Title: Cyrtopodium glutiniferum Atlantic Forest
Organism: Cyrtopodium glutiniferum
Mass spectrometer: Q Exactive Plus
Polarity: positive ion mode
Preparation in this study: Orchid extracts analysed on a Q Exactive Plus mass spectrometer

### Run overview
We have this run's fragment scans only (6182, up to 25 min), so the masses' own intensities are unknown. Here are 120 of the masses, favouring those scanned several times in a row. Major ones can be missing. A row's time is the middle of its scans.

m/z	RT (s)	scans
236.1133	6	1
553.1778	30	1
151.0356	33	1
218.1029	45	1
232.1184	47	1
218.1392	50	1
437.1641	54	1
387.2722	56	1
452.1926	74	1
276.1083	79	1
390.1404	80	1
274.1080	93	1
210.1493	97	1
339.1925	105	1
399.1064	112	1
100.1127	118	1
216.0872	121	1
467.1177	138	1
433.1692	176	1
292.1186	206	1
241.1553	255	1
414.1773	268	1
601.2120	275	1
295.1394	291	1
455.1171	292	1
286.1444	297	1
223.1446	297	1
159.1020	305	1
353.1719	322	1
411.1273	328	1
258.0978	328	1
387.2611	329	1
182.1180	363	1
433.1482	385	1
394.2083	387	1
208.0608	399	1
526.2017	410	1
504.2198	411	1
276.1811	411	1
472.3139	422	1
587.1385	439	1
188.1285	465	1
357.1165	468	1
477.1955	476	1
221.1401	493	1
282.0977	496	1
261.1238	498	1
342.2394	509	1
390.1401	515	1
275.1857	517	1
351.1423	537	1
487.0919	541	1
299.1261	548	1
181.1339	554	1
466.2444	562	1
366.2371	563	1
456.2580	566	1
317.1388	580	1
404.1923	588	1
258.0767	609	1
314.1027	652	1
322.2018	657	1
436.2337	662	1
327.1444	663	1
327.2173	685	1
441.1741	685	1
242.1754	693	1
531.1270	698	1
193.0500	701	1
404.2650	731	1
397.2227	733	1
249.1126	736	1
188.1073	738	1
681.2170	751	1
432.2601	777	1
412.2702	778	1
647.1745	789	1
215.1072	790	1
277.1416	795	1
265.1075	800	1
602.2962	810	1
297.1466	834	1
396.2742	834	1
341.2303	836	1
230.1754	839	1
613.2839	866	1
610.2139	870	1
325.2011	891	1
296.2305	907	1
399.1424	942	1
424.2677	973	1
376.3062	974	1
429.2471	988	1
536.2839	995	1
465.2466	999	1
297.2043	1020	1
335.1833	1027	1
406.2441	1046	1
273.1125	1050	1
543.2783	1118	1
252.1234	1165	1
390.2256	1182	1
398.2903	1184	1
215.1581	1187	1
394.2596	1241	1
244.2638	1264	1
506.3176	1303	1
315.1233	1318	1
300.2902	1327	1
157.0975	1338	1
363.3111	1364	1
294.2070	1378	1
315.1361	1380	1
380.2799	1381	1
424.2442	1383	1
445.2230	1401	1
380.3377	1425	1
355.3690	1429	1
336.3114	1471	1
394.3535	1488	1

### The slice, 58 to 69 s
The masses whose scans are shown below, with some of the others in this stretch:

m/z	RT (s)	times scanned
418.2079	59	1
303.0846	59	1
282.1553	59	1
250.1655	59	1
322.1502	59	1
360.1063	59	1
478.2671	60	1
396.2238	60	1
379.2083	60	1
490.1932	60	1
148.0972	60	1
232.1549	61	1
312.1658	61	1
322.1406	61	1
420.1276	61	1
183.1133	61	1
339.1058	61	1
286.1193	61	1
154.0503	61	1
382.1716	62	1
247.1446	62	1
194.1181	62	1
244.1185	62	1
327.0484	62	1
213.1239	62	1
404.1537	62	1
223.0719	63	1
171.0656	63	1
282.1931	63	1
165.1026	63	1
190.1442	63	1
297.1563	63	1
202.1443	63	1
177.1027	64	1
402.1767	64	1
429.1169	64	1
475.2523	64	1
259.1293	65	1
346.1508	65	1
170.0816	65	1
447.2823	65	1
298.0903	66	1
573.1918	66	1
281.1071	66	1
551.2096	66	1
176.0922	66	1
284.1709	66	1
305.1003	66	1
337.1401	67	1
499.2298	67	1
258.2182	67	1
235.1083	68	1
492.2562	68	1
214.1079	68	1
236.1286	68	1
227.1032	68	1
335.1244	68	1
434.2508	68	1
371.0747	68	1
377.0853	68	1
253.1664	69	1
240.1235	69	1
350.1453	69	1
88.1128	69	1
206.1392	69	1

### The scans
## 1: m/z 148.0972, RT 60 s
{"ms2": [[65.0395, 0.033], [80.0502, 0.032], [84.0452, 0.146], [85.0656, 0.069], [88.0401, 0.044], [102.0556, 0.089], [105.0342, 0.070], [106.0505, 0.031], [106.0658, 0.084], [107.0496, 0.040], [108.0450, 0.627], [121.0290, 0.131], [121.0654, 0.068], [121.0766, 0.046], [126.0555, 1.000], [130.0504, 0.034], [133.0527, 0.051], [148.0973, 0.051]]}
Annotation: The ion is C6H14NO3+. Much of the strong signal is not assigned to this ion.

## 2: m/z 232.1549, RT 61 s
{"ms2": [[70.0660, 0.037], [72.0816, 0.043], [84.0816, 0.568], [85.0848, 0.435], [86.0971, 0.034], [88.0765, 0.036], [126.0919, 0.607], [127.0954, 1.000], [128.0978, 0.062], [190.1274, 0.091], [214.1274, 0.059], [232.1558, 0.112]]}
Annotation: Best ion formula, uncertain: C11H22NO4+.

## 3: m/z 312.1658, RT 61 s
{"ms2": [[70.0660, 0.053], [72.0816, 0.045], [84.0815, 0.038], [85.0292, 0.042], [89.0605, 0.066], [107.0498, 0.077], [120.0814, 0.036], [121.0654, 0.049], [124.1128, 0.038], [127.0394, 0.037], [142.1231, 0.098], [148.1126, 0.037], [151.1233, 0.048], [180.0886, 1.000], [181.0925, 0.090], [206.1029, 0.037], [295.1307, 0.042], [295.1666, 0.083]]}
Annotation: Best ion formula, uncertain: C12H26NO8+. This ion alone may not settle the call.
Peak assignments:
70.0660 C4H8N+
72.0816 C4H10N+
85.0292 C4H5O2+
89.0605 C4H9O2+
107.0498 C7H7O+
121.0654 C8H9O+
142.1231 C8H16NO+
180.0886 C6H14NO5+

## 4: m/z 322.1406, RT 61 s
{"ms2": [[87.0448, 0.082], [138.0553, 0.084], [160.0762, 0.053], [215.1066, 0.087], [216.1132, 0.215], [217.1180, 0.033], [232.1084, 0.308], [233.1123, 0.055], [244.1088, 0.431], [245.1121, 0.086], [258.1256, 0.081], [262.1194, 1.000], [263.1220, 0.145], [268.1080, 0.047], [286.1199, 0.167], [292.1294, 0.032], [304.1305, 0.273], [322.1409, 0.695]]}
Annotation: C15H20N3O5+; most likely C15H19N3O5 as [M+H]+. No structure assigned.
Peak assignments:
87.0448 C4H7O2+
138.0553 C7H8NO2+
160.0762 C10H10NO+
232.1084 C12H14N3O2+ (loss of C3H6O3)
244.1088 C13H14N3O2+ (loss of C2H6O3)
258.1256 C14H16N3O2+ (loss of CH2O2 + H2O)
262.1194 C13H16N3O3+ (loss of C2H4O2)
286.1199 C15H16N3O3+ (loss of 2 H2O)
304.1305 C15H18N3O4+ (loss of H2O)
322.1409 C15H20N3O5+ precursor

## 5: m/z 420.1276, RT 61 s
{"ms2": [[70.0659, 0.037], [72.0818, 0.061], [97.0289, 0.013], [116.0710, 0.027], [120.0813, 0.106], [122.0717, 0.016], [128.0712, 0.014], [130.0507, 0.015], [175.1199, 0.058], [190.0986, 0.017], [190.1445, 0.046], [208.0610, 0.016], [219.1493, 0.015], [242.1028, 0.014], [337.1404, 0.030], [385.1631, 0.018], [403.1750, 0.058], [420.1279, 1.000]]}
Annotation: Tentatively CC(C)(COC1OC(CO)C(O)C(O)C1O)C(O)C(=O)NCCC(=O)O or a related isomer (C15H27NO10, [M+K]+). Class: Fatty Acyls. This ion alone may not settle the call.
Peak assignments:
70.0659 C4H8N+
72.0818 C4H10N+
97.0289 C5H5O2+
116.0710 C5H10NO2+
120.0813 C8H10N+
128.0712 C6H10NO2+
130.0507 C5H8NO3+
190.1445 C9H20NO3+
208.0610 C10H10NO4+
242.1028 C11H16NO5+
420.1279 C15H27KNO10+ precursor

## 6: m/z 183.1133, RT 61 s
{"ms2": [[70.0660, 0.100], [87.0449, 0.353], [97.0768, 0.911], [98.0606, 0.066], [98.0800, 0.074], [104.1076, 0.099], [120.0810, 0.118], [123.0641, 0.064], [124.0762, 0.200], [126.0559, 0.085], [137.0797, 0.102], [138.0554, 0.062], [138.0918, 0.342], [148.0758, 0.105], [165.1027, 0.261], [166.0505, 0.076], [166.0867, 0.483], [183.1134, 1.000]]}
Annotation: Best ion formula, uncertain: C9H15N2O2+.
Peak assignments:
70.0660 C4H8N+
87.0449 C4H7O2+ (loss of C5H8N2)
97.0768 C5H9N2+ (loss of C4H6O2)
98.0606 C5H8NO+ (loss of C4H7NO)
120.0810 C8H10N+ (loss of CH5NO2)
124.0762 C7H10NO+ (loss of C2H5NO)
126.0559 C6H8NO2+ (loss of C3H7N)
138.0554 C7H8NO2+ (loss of C2H7N)
138.0918 C8H12NO+ (loss of CH3NO)
148.0758 C9H10NO+ (loss of H2O + NH3)
165.1027 C9H13N2O+ (loss of H2O)
166.0867 C9H12NO2+ (loss of NH3)
183.1134 C9H15N2O2+ precursor

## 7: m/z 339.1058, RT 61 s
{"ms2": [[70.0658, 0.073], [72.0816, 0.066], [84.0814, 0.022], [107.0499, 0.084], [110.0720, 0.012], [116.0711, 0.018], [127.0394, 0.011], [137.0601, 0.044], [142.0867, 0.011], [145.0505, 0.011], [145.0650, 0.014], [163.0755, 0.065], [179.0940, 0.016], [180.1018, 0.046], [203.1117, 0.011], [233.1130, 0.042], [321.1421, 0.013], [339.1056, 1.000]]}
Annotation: By mass alone: 145.0505 C6H9O4+, 142.0867 C7H12NO2+, 127.0394 C6H7O3+, 116.0711 C5H10NO2+, 110.0720 C5H8N3+, 107.0499 C7H7O+, 84.0814 C5H10N+, 72.0816 C4H10N+, 70.0658 C4H8N+. Often a marker: 84.0814 (lysine or pipecolate immonium), 70.0658 (proline immonium); isomers are possible.

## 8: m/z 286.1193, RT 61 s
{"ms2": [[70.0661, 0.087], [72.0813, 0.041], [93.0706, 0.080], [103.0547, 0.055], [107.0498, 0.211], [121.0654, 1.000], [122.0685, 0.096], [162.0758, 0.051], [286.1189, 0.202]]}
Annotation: Appears at about the same time as scan 4, and together they fit one molecule, C15H19N3O5, as [M+H]+ there and [M+H-2H2O]+ here. That would make the ion C15H16N3O3+.
Peak assignments:
70.0661 C4H8N+
72.0813 C4H10N+
93.0706 C7H9+
103.0547 C8H7+
107.0498 C7H7O+
121.0654 C8H9O+
286.1189 C15H16N3O3+ precursor

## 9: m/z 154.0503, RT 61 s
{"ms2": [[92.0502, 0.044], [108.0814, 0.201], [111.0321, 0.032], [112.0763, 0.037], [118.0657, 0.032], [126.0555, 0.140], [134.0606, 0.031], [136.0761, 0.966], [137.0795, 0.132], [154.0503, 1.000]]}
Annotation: C7H8NO3+; most likely C7H7NO3 as [M+H]+. No structure assigned.

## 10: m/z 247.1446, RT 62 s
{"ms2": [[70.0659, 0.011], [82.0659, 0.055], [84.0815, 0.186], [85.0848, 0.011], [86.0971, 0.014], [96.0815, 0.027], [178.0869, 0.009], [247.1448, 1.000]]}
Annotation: The ion is C14H19N2O2+.
Peak assignments:
70.0659 C4H8N+
82.0659 C5H8N+
84.0815 C5H10N+
86.0971 C5H12N+
96.0815 C6H10N+
178.0869 C10H12NO2+ (loss of C4H7N)
247.1448 C14H19N2O2+ precursor

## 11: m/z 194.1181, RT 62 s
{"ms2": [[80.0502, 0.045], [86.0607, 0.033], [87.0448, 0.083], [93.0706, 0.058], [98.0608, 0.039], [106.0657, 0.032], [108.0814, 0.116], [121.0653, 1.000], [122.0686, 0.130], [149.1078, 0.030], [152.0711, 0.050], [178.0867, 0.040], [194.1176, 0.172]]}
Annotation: C11H16NO2+; most likely C11H15NO2 as [M+H]+. No structure assigned.
Peak assignments:
80.0502 C5H6N+
87.0448 C4H7O2+
93.0706 C7H9+
108.0814 C7H10N+ (loss of C4H6O2)
121.0653 C8H9O+ (loss of C3H7NO)
152.0711 C8H10NO2+ (loss of C3H6)
178.0867 C10H12NO2+ (loss of CH4)
194.1176 C11H16NO2+ precursor

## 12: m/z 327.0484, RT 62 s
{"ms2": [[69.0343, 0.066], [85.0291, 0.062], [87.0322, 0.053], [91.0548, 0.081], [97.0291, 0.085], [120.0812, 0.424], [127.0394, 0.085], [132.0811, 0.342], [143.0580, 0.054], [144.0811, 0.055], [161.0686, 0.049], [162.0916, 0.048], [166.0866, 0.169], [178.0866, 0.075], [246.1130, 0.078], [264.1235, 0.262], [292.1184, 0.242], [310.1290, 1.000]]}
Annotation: By mass alone: 127.0394 C6H7O3+, 120.0812 C8H10N+, 97.0291 C5H5O2+, 91.0548 C7H7+, 85.0291 C4H5O2+, 69.0343 C4H5O+. Often a marker: 120.0812 (phenylalanine immonium); isomers are possible.

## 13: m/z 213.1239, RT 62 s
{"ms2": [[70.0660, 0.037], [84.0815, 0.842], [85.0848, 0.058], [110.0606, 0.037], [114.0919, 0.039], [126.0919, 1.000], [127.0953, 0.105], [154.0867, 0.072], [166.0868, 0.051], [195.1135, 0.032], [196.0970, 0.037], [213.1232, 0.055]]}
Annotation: The ion is C10H17N2O3+.
Peak assignments:
84.0815 C5H10N+
126.0919 C7H12NO+ (loss of C3H5NO2)
154.0867 C8H12NO2+ (loss of C2H5NO)
166.0868 C9H12NO2+ (loss of CH5NO)
213.1232 C10H17N2O3+ precursor

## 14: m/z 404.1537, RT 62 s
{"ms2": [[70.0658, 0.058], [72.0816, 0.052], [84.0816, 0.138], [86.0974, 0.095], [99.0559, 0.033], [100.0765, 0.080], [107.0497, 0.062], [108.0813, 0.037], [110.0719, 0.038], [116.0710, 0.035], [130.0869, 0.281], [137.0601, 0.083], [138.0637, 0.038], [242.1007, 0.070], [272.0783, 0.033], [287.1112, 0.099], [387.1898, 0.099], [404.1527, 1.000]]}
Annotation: Appears at about the same time as scan 5, and the two masses fit one molecule, C15H27NO10, as [M+K]+ there and [M+Na]+ here. Tentatively CC(C)(COC1OC(CO)C(O)C(O)C1O)C(O)C(=O)NCCC(=O)O or a related isomer (C15H27NO10, [M+Na]+). This ion alone may not settle the call.
Peak assignments:
70.0658 C4H8N+
72.0816 C4H10N+
84.0816 C5H10N+
86.0974 C5H12N+
100.0765 C5H10NO+
107.0497 C7H7O+
108.0813 C7H10N+
116.0710 C5H10NO2+
130.0869 C6H12NO2+
137.0601 C8H9O2+
242.1007 C9H17NNaO5+
287.1112 C11H20NaO7+
404.1527 C15H27NNaO10+ precursor

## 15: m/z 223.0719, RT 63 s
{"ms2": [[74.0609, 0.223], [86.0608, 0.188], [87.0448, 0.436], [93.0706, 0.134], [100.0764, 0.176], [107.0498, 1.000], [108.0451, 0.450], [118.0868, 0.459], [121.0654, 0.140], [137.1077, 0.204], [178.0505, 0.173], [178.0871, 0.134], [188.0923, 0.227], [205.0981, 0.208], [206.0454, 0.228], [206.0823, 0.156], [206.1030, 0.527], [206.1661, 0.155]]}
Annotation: C10H11N2O4+; most likely C10H10N2O4 as [M+H]+. No structure assigned.
Peak assignments:
86.0608 C4H8NO+
87.0448 C4H7O2+
93.0706 C7H9+
107.0498 C7H7O+
108.0451 C6H6NO+
121.0654 C8H9O+
178.0505 C9H8NO3+ (loss of CH3NO)
206.0454 C10H8NO4+ (loss of NH3)

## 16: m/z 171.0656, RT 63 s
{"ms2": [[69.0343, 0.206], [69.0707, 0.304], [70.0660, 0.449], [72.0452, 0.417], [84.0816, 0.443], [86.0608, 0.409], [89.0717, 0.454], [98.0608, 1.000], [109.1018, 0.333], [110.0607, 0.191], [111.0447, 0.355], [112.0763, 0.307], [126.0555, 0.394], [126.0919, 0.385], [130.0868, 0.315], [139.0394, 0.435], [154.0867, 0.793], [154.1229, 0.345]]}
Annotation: Losses from the precursor: CH4O to 139.0394, C2H4O2 to 111.0447. By mass alone: 139.0394 C7H7O3+, 126.0555 C6H8NO2+, 111.0447 C6H7O2+, 110.0607 C6H8NO+, 98.0608 C5H8NO+, 89.0717 C3H9N2O+, 69.0707 C5H9+, 69.0343 C4H5O+.

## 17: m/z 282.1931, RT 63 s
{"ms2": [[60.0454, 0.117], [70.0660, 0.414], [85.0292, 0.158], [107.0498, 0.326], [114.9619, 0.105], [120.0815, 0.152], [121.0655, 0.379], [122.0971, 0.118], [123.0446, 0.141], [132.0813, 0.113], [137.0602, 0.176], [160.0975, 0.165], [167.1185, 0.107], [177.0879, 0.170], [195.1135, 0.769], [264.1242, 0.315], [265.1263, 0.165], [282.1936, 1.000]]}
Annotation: Tentative formulas, best first: C13H24N5O2+ 0.23. By mass alone: 167.1185 C9H15N2O+, 132.0813 C9H10N+, 122.0971 C8H12N+, 120.0815 C8H10N+, 70.0660 C4H8N+. Often a marker: 120.0815 (phenylalanine immonium), 70.0660 (proline immonium); isomers are possible.

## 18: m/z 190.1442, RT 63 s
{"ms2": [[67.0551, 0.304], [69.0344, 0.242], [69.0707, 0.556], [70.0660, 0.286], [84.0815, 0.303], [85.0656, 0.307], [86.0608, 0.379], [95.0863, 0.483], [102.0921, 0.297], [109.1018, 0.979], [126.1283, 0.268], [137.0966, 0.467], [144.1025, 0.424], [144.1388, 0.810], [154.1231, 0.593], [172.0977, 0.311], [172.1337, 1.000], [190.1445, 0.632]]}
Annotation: The ion is C9H20NO3+.
Peak assignments:
67.0551 C5H7+
69.0344 C4H5O+
69.0707 C5H9+
70.0660 C4H8N+
84.0815 C5H10N+
85.0656 C5H9O+
86.0608 C4H8NO+
95.0863 C7H11+
102.0921 C5H12NO+ (loss of C4H8O2)
109.1018 C8H13+
126.1283 C8H16N+ (loss of CH2O2 + H2O)
137.0966 C9H13O+ (loss of 2 H2O + NH3)
144.1025 C7H14NO2+ (loss of C2H6O)
144.1388 C8H18NO+ (loss of CH2O2)
154.1231 C9H16NO+ (loss of 2 H2O)
172.1337 C9H18NO2+ (loss of H2O)
190.1445 C9H20NO3+ precursor

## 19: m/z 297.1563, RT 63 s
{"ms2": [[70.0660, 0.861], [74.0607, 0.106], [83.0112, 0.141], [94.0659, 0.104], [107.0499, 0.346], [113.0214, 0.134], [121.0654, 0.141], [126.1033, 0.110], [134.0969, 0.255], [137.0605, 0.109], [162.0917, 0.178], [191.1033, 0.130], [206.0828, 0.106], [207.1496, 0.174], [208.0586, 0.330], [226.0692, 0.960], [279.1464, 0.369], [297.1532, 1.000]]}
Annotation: Losses from the precursor: H2O to 279.1464. By mass alone: 162.0917 C10H12NO+, 137.0605 C8H9O2+, 134.0969 C9H12N+, 126.1033 C6H12N3+, 121.0654 C8H9O+, 107.0499 C7H7O+, 94.0659 C6H8N+, 74.0607 C3H8NO+, 70.0660 C4H8N+. Often a marker: 70.0660 (proline immonium); isomers are possible.

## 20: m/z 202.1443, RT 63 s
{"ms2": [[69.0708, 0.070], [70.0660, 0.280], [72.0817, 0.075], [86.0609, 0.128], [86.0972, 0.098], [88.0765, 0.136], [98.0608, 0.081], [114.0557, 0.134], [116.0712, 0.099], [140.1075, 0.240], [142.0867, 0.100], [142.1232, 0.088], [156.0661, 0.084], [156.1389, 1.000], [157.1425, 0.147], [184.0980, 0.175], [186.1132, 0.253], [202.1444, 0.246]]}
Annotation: C10H20NO3+; most likely C10H19NO3 as [M+H]+. No structure assigned.
Peak assignments:
69.0708 C5H9+
70.0660 C4H8N+
72.0817 C4H10N+
86.0609 C4H8NO+
86.0972 C5H12N+
88.0765 C4H10NO+
98.0608 C5H8NO+
114.0557 C5H8NO2+ (loss of C5H12O)
116.0712 C5H10NO2+ (loss of C5H10O)
140.1075 C8H14NO+ (loss of C2H6O2)
142.0867 C7H12NO2+ (loss of C3H8O)
142.1232 C8H16NO+ (loss of C2H4O2)
156.1389 C9H18NO+ (loss of CH2O2)
186.1132 C9H16NO3+ (loss of CH4)
202.1444 C10H20NO3+ precursor

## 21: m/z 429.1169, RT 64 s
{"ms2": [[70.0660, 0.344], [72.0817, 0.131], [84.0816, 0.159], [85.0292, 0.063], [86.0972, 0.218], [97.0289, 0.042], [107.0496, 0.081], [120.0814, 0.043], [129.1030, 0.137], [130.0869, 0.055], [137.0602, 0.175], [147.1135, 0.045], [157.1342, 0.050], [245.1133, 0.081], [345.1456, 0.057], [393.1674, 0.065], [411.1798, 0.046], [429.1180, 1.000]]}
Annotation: By mass alone: 157.1342 C8H17N2O+, 147.1135 C6H15N2O2+, 130.0869 C6H12NO2+, 129.1030 C6H13N2O+, 120.0814 C8H10N+, 107.0496 C7H7O+, 97.0289 C5H5O2+, 86.0972 C5H12N+, 85.0292 C4H5O2+, 84.0816 C5H10N+, 72.0817 C4H10N+, 70.0660 C4H8N+. Often a marker: 86.0972 (leucine or isoleucine immonium), 84.0816 (lysine or pipecolate immonium), 70.0660 (proline immonium); isomers are possible.

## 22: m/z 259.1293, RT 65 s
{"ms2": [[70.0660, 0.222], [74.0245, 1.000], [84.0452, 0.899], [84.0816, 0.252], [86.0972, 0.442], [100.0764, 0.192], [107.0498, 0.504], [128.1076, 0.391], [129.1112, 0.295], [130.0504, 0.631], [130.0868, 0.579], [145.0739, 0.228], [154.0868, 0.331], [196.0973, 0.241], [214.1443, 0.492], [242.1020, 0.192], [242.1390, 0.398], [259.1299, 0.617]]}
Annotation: C11H19N2O5+; most likely C11H18N2O5 as [M+H]+. No structure assigned.
Peak assignments:
70.0660 C4H8N+
74.0245 C2H4NO2+
84.0452 C4H6NO+
84.0816 C5H10N+
86.0972 C5H12N+
100.0764 C5H10NO+
107.0498 C7H7O+
128.1076 C7H14NO+
130.0504 C5H8NO3+
130.0868 C6H12NO2+
154.0868 C8H12NO2+
196.0973 C10H14NO3+ (loss of CH5NO2)
259.1299 C11H19N2O5+ precursor

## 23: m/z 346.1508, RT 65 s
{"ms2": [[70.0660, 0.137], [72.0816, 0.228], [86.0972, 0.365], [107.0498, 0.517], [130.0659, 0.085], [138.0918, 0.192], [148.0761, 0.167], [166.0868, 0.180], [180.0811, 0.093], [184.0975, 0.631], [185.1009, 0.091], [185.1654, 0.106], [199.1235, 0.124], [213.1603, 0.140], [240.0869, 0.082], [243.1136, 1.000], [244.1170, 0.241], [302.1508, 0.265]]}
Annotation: Losses from the precursor: C6H10O5 to 184.0975, C6H12O6 to 166.0868. By mass alone: 148.0761 C9H10NO+, 138.0918 C8H12NO+, 130.0659 C9H8N+, 107.0498 C7H7O+, 86.0972 C5H12N+, 72.0816 C4H10N+, 70.0660 C4H8N+. Often a marker: 86.0972 (leucine or isoleucine immonium); isomers are possible.

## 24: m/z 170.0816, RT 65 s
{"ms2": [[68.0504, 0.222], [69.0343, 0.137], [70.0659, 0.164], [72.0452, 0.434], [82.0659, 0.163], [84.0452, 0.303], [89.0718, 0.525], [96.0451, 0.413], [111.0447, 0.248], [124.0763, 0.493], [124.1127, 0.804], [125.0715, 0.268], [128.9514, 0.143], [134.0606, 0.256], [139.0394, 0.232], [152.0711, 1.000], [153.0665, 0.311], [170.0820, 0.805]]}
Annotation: C8H12NO3+; most likely C8H11NO3 as [M+H]+. No structure assigned.
Peak assignments:
68.0504 C4H6N+
69.0343 C4H5O+
70.0659 C4H8N+
72.0452 C3H6NO+ (loss of C5H6O2)
82.0659 C5H8N+ (loss of C3H4O3)
84.0452 C4H6NO+ (loss of C4H6O2)
96.0451 C5H6NO+ (loss of C3H6O2)
111.0447 C6H7O2+ (loss of C2H5NO)
124.0763 C7H10NO+ (loss of CH2O2)
134.0606 C8H8NO+ (loss of 2 H2O)
139.0394 C7H7O3+ (loss of CH5N)
152.0711 C8H10NO2+ (loss of H2O)
170.0820 C8H12NO3+ precursor

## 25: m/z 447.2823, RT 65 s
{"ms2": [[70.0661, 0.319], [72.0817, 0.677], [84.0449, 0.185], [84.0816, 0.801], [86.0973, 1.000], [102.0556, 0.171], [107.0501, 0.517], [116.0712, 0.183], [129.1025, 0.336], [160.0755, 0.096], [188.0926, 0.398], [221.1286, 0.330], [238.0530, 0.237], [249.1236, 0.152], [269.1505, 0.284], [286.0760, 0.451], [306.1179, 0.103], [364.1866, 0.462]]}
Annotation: Tentative formulas, best first: C20H39N4O7+ 0.08. By mass alone: 129.1025 C6H13N2O+, 116.0712 C5H10NO2+, 107.0501 C7H7O+, 102.0556 C4H8NO2+, 86.0973 C5H12N+, 84.0816 C5H10N+, 84.0449 C4H6NO+, 72.0817 C4H10N+. Often a marker: 86.0973 (leucine or isoleucine immonium), 84.0816 (lysine or pipecolate immonium), 84.0449 (glutamate or glutamine fragment); isomers are possible.

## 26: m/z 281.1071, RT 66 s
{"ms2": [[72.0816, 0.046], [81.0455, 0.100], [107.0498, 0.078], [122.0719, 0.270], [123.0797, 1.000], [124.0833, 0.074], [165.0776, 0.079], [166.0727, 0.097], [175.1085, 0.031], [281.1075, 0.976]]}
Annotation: Tentatively Cc1ncc(Cn2c(C)c(CCO)sc2=O)c(N)n1 or a related isomer (C12H16N4O2S, [M+H]+).
Peak assignments:
72.0816 C4H10N+
81.0455 C4H5N2+
107.0498 C7H7O+
122.0719 C6H8N3+
123.0797 C6H9N3+•
165.0776 C7H9N4O+
281.1075 C12H17N4O2S+ precursor
Ranked candidates for C12H16N4O2S [M+H]+:
Cc1ncc(Cn2c(C)c(CCO)sc2=O)c(N)n1 (38%)
none of these (62%)

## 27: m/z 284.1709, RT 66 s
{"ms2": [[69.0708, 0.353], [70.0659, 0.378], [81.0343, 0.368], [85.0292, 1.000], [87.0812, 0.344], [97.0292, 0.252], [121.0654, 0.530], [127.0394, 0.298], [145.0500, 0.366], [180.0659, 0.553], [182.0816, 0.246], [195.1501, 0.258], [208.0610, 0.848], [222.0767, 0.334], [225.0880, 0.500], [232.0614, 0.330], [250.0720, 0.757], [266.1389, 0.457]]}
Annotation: Best ion formula, uncertain: C11H26NO7+. This spectrum alone may not be enough to confirm it.
Peak assignments:
69.0708 C5H9+
81.0343 C5H5O+
85.0292 C4H5O2+
87.0812 C5H11O+
97.0292 C5H5O2+
121.0654 C8H9O+
127.0394 C6H7O3+
145.0500 C6H9O4+
182.0816 C9H12NO3+

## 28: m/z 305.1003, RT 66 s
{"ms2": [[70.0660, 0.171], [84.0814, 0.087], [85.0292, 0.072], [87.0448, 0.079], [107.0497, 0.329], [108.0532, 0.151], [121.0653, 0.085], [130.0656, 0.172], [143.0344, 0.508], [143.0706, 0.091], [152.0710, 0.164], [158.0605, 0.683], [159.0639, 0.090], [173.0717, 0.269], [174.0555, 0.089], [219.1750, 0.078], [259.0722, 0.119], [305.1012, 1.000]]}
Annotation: By mass alone: 158.0605 C10H8NO+, 152.0710 C8H10NO2+, 143.0706 C7H11O3+, 130.0656 C9H8N+, 121.0653 C8H9O+, 107.0497 C7H7O+, 87.0448 C4H7O2+, 85.0292 C4H5O2+, 84.0814 C5H10N+, 70.0660 C4H8N+. Often a marker: 130.0656 (indole methylene), 70.0660 (proline immonium); isomers are possible.

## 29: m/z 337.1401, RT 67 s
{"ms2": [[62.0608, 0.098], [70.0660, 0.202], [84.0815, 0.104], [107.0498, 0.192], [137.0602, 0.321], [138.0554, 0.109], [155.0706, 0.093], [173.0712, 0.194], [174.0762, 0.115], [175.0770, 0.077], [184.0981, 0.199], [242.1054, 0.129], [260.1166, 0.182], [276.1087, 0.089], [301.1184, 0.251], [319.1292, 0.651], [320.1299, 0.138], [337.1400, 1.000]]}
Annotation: Best ion formula, uncertain: C16H21N2O6+.
Peak assignments:
62.0608 C2H8NO+
70.0660 C4H8N+
84.0815 C5H10N+
107.0498 C7H7O+
137.0602 C8H9O2+
138.0554 C7H8NO2+
155.0706 C8H11O3+
173.0712 C10H9N2O+
174.0762 C7H12NO4+
175.0770 C11H11O2+
184.0981 C9H14NO3+
242.1054 C14H14N2O2+•
260.1166 C14H16N2O3+•
337.1400 C16H21N2O6+ precursor

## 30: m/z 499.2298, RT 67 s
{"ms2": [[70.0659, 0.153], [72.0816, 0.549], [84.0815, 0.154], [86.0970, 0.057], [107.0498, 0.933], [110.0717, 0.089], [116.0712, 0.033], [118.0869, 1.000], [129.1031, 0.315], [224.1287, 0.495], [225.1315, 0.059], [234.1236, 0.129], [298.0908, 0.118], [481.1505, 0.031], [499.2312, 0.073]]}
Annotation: Tentative formulas, best first: C23H35N2O10+ 0.52. If C23H35N2O10+: assigned product ions: 224.1287 C12H18NO3+, 129.1031 C6H13N2O+, 118.0869 C5H12NO2+, 107.0498 C7H7O+, 86.0970 C5H12N+, 84.0815 C5H10N+, 72.0816 C4H10N+, 70.0659 C4H8N+.

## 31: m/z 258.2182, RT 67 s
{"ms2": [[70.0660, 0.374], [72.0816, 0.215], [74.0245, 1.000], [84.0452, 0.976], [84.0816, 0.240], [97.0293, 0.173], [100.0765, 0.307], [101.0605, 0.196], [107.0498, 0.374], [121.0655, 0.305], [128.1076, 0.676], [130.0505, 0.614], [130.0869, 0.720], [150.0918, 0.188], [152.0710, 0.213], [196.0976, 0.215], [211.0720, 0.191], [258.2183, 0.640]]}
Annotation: Tentative formulas, best first: C13H28N3O2+ 0.44. By mass alone: 130.0869 C6H12NO2+, 128.1076 C7H14NO+, 101.0605 C5H9O2+, 100.0765 C5H10NO+, 84.0816 C5H10N+, 84.0452 C4H6NO+, 74.0245 C2H4NO2+, 72.0816 C4H10N+, 70.0660 C4H8N+. Often a marker: 84.0816 (lysine or pipecolate immonium), 84.0452 (glutamate or glutamine fragment), 70.0660 (proline immonium); isomers are possible.

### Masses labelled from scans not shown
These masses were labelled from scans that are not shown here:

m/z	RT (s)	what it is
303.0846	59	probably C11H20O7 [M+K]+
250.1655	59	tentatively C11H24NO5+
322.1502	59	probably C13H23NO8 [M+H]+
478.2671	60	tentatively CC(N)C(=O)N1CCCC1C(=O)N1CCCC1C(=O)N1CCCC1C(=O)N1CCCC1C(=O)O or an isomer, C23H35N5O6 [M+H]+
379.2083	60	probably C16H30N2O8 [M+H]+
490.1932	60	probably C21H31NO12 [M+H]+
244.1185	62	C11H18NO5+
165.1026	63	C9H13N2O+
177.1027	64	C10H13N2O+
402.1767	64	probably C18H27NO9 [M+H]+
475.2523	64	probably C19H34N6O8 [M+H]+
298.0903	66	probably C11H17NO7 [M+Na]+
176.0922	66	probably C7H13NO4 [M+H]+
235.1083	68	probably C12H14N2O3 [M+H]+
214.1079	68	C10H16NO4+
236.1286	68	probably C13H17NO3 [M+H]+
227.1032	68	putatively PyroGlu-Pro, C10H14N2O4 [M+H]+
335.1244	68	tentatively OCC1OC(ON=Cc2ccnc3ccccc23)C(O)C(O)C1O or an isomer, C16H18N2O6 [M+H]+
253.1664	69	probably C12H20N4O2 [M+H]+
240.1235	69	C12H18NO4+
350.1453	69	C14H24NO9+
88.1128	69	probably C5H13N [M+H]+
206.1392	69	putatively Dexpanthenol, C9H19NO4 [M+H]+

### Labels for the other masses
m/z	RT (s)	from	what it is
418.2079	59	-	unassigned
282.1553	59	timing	probably [M+NH4]+ of the molecule that gives 303.0846 (C11H20O7)
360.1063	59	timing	probably [M+K]+ of the molecule that gives 322.1502 (C13H23NO8)
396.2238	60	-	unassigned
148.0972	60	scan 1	probably C6H14NO3+ (the spectrum may be mixed)
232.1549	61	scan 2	tentatively C11H22NO4+
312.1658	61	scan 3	tentatively C12H26NO8+
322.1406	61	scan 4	probably C15H19N3O5 [M+H]+
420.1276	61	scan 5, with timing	probably [M+K]+ of the molecule that gives 404.1537 (C15H27NO10)
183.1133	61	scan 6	tentatively C9H15N2O2+
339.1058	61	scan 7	unassigned
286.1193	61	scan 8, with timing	probably [M+H-2H2O]+ of the molecule that gives 322.1406 (C15H19N3O5)
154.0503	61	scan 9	probably C7H7NO3 [M+H]+
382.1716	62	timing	probably [M+H]+ of the molecule that gives 404.1537 (C15H27NO10)
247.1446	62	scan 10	C14H19N2O2+
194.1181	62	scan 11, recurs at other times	probably C11H15NO2 [M+H]+ (perhaps background, or a peak's tail)
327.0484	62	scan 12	unassigned
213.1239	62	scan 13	C10H17N2O3+
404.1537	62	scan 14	tentatively CC(C)(COC1OC(CO)C(O)C(O)C1O)C(O)C(=O)NCCC(=O)O or an isomer, C15H27NO10 [M+Na]+
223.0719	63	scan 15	probably C10H10N2O4 [M+H]+
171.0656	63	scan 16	unassigned
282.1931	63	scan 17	unassigned
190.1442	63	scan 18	C9H20NO3+
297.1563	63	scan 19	unassigned
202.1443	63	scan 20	probably C10H19NO3 [M+H]+
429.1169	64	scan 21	unassigned
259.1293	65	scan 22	probably C11H18N2O5 [M+H]+
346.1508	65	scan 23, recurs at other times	unassigned (perhaps background, or a peak's tail)
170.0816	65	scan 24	probably C8H11NO3 [M+H]+
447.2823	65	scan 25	unassigned
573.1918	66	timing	probably [2M+Na]+ of the molecule that gives 298.0903 (C11H17NO7)
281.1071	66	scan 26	tentatively Cc1ncc(Cn2c(C)c(CCO)sc2=O)c(N)n1 or an isomer, C12H16N4O2S [M+H]+
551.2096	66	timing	probably [2M+H]+ of the molecule that gives 298.0903 (C11H17NO7)
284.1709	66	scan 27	tentatively C11H26NO7+
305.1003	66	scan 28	unassigned
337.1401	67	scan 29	tentatively C16H21N2O6+
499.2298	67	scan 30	unassigned
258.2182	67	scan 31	unassigned
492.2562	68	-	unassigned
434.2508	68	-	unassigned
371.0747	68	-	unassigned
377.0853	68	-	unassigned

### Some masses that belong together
- At 59 s, 2 masses probably come from one molecule, C11H20O7: 303.0846 [M+K]+ and 282.1553 [M+NH4]+.
- At 59 s, 2 masses probably come from one molecule, C13H23NO8: 322.1502 [M+H]+ and 360.1063 [M+K]+.
- At 61 s, 2 masses probably come from one molecule, C15H19N3O5: 322.1406 [M+H]+ and 286.1193 [M+H-2H2O]+.
- At 62 s, 3 masses probably come from one molecule, tentatively CC(C)(COC1OC(CO)C(O)C(O)C1O)C(O)C(=O)NCCC(=O)O or an isomer (C15H27NO10): 404.1537 [M+Na]+, 382.1716 [M+H]+ and 420.1276 [M+K]+.
- At 66 s, 3 masses probably come from one molecule, C11H17NO7: 298.0903 [M+Na]+, 551.2096 [2M+H]+ and 573.1918 [2M+Na]+.